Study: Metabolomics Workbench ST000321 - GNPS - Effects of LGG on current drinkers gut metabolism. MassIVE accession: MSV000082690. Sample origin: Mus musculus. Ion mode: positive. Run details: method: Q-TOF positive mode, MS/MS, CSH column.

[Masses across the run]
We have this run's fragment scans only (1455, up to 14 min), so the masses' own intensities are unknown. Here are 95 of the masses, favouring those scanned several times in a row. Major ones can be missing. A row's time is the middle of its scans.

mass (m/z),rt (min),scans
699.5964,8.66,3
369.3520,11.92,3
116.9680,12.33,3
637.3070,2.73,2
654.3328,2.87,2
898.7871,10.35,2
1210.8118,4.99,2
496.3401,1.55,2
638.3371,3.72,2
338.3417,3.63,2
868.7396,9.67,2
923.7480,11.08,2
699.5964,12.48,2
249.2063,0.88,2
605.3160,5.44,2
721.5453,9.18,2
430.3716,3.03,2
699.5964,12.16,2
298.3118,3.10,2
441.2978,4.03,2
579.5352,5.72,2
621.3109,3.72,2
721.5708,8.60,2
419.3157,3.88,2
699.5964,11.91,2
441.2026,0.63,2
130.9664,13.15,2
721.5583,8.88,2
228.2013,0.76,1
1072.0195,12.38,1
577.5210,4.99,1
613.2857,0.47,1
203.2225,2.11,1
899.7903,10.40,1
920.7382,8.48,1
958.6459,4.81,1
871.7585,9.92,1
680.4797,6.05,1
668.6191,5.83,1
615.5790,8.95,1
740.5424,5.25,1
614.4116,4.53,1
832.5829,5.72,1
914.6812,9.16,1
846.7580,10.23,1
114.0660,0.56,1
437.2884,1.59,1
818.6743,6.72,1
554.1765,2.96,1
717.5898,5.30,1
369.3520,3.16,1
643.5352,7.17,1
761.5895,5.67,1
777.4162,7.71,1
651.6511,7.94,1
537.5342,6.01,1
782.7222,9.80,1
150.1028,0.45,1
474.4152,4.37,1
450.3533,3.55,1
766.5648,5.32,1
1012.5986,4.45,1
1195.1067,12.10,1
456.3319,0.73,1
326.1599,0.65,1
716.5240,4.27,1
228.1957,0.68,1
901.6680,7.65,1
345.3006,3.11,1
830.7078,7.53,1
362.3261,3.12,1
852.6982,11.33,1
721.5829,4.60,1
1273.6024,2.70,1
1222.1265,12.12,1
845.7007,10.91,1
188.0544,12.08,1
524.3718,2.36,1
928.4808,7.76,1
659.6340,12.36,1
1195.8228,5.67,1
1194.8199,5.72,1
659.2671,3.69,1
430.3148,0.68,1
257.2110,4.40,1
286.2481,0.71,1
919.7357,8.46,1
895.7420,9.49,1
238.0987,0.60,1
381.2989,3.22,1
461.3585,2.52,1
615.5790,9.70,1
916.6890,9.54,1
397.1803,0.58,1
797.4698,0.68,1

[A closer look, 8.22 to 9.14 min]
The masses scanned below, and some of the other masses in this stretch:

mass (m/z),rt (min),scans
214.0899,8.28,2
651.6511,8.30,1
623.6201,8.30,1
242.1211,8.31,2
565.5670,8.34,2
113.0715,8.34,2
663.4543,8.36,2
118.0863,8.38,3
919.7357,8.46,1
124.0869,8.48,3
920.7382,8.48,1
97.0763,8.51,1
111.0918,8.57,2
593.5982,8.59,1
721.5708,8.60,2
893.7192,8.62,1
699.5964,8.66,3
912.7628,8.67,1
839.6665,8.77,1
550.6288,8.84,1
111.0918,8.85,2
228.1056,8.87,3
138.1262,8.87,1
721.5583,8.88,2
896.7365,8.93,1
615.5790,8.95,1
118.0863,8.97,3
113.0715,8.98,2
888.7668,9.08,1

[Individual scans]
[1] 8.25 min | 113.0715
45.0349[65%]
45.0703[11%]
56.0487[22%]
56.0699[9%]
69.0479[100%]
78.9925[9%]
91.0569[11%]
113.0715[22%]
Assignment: Ion formula C5H9N2O+; adduct and structure open. This scan alone may not settle the call.

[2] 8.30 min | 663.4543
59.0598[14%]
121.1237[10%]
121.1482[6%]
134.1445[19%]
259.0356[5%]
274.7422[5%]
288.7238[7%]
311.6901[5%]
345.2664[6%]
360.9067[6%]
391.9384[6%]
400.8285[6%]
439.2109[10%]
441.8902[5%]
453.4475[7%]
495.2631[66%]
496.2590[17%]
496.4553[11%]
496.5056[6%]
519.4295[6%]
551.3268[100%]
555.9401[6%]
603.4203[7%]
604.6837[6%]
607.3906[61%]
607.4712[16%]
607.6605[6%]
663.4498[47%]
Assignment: Tentatively Tris(2,4-di-tert-butylphenyl)phosphate, CC(C)(C)c1ccc(OP(=O)(Oc2ccc(C(C)(C)C)cc2C(C)(C)C)Oc2ccc(C(C)(C)C)cc2C(C)(C)C)c(C(C)(C)C)c1 or a related isomer (C42H63O4P, [M+H]+). Estimated probability 0.58. Class: Organic phosphoric acids and derivatives.
Candidates for C42H63O4P [M+H]+, with the chance of each:
  Tris(2,4-di-tert-butylphenyl)phosphate, CC(C)(C)c1ccc(OP(=O)(Oc2ccc(C(C)(C)C)cc2C(C)(C)C)Oc2ccc(C(C)(C)C)cc2C(C)(C)C)c(C(C)(C)C)c1: 20%
  other: 80%
Peaks:
  495.2631 = C30H40O4P+
  551.3268 = C34H48O4P+
  663.4498 = C42H64O4P+ (precursor)

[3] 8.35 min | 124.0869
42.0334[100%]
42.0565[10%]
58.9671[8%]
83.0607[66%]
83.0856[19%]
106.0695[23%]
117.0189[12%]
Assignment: Best ion formula, uncertain: C6H10N3+. Estimated probability 0.62.
Peaks:
  42.0334 = C2H4N+
  83.0607 = C4H7N2+

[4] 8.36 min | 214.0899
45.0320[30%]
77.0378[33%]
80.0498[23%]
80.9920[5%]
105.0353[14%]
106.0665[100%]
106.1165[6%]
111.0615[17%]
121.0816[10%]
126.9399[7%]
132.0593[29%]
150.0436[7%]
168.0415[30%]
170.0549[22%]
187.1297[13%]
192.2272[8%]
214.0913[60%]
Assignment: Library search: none. No formula scored well. Low-mass fragments fit 77.0378 C6H5+.

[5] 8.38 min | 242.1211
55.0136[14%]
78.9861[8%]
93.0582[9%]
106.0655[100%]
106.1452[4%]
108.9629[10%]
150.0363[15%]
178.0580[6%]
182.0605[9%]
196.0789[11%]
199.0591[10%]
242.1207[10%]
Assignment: Likely formula C12H19NO2S ([M+H]+, ion C12H20NO2S+). Estimated probability 0.70.
Peaks:
  106.0655 = C7H8N+
  196.0789 = C10H14NOS+
  242.1207 = C12H20NO2S+ (precursor)

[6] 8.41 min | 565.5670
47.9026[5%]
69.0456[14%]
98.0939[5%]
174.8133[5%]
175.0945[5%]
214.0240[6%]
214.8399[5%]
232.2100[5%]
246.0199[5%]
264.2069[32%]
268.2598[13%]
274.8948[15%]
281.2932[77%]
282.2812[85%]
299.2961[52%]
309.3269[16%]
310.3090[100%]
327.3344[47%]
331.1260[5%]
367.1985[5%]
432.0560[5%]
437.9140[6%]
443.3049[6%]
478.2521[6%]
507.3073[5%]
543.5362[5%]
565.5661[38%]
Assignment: Best ion formula, uncertain: C36H73N2O2+.

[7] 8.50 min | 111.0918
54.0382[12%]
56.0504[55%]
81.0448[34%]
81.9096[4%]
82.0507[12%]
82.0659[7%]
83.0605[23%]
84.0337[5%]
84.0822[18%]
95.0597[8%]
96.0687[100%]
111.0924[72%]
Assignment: Ion formula C6H11N2+; adduct and structure open. Estimated probability 1.00.
Peaks:
  81.0448 = C4H5N2+
  83.0605 = C4H7N2+
  95.0597 = C5H7N2+
  111.0924 = C6H11N2+ (precursor)

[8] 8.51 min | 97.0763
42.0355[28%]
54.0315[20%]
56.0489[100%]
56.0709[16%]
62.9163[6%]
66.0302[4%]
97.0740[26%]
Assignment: Ion formula C5H9N2+; adduct and structure open. This scan alone may not settle the call. Estimated probability 0.98.
Peaks:
  56.0489 = C3H6N+

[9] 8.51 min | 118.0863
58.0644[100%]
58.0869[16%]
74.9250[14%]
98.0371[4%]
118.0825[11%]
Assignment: Ion formula C5H12NO2+; adduct and structure open. Estimated probability 1.00.
Peaks:
  58.0644 = C3H8N+

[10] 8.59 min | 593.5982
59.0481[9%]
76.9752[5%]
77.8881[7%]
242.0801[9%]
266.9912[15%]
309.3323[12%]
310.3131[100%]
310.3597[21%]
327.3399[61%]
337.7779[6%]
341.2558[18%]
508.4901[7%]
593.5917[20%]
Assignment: Likely formula C38H76N2O2 ([M+H]+, ion C38H77N2O2+).

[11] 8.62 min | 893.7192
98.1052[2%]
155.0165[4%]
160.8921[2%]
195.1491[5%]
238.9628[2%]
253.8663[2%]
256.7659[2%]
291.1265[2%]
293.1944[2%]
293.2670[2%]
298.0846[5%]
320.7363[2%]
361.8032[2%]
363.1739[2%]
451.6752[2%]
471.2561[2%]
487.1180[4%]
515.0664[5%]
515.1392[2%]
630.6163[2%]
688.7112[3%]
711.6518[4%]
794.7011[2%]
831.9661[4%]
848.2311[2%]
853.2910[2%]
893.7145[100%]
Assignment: Best ion formula, uncertain: C55H98NaO7+. Another ion of the same compound would help confirm this.

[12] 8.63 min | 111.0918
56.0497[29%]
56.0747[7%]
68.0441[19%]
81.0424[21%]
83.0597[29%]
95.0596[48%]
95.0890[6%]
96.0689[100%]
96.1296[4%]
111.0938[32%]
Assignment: Ion formula C6H11N2+; adduct and structure open.

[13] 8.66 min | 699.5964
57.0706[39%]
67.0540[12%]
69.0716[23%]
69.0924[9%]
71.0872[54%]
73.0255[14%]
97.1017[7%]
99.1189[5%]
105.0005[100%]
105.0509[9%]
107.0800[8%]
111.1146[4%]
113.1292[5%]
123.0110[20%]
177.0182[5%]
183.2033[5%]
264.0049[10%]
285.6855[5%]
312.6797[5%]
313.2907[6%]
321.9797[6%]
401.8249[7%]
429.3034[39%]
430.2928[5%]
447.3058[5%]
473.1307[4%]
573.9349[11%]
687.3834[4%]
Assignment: Best ion formula, uncertain: C42H83O5S+. This scan alone may not settle the call.

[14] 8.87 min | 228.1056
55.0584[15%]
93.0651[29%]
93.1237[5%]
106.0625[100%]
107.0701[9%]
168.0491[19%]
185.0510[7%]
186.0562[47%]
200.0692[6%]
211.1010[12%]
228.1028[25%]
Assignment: Ion formula C11H18NO2S+; adduct and structure open. This scan alone may not settle the call. Some main peaks are unassigned, so the spectrum may be mixed.

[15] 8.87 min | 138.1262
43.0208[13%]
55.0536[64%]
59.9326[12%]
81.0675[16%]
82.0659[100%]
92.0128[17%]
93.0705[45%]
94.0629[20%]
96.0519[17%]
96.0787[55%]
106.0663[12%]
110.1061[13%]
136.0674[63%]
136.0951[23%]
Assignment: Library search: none. No formula scored well. Mass differences fit C3H6 to 96.0787. Low-mass fragments fit 55.0536 C4H7+.

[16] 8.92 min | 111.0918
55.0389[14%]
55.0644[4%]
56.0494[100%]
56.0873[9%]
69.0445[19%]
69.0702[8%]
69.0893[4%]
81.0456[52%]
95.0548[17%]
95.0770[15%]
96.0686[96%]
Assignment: Ion formula C6H11N2+; adduct and structure open. Estimated probability 1.00.
Peaks:
  56.0494 = C3H6N+
  69.0445 = C3H5N2+
  69.0702 = C5H9+

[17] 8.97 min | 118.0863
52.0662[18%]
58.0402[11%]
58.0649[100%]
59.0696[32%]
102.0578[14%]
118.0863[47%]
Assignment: Ion formula C5H12NO2+; adduct and structure open. Estimated probability 1.00.
Peaks:
  58.0649 = C3H8N+
  118.0863 = C5H12NO2+ (precursor)

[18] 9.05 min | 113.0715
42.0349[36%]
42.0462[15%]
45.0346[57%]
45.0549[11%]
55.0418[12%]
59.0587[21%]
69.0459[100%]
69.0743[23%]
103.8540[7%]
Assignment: Ion formula C5H9N2O+; adduct and structure open. This scan alone may not settle the call.

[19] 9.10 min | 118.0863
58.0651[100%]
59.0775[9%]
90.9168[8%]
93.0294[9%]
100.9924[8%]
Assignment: Ion formula C5H12NO2+; adduct and structure open. Estimated probability 0.99.
Peaks:
  58.0651 = C3H8N+

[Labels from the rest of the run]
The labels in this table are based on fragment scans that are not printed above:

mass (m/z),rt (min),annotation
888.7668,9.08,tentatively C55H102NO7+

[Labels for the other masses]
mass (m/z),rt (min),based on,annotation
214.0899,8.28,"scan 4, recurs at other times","unassigned (perhaps background, or a peak's tail)"
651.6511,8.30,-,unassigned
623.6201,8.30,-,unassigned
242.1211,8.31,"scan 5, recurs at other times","probably C12H19NO2S [M+H]+ (perhaps background, or a peak's tail)"
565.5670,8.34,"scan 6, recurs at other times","tentatively C36H73N2O2+ (perhaps background, or a peak's tail)"
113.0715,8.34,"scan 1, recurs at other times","probably C5H9N2O+ (perhaps background, or a peak's tail)"
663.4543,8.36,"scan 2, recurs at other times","tentatively Tris(2,4-di-tert-butylphenyl)phosphate or an isomer, C42H63O4P [M+H]+, usually a lab contaminant (perhaps background, or a peak's tail)"
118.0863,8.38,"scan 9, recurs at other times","C5H12NO2+ (perhaps background, or a peak's tail)"
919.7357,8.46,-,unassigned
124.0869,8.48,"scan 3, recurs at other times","tentatively C6H10N3+ (perhaps background, or a peak's tail)"
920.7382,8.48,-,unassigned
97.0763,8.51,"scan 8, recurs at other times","probably C5H9N2+ (perhaps background, or a peak's tail)"
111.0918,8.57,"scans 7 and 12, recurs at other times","C6H11N2+ (perhaps background, or a peak's tail)"
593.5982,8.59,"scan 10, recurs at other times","probably C38H76N2O2 [M+H]+ (perhaps background, or a peak's tail)"
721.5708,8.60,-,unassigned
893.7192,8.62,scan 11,tentatively C55H98NaO7+
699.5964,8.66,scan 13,tentatively C42H83O5S+
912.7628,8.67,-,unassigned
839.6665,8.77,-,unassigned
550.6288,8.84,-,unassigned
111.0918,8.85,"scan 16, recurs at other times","C6H11N2+ (perhaps background, or a peak's tail)"
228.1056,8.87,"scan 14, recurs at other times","probably C11H18NO2S+ (the spectrum may be mixed) (perhaps background, or a peak's tail)"
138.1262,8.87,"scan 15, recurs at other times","unassigned (perhaps background, or a peak's tail)"
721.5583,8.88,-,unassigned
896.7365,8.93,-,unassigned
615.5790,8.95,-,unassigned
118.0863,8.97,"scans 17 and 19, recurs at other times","C5H12NO2+ (perhaps background, or a peak's tail)"
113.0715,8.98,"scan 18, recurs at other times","probably C5H9N2O+ (perhaps background, or a peak's tail)"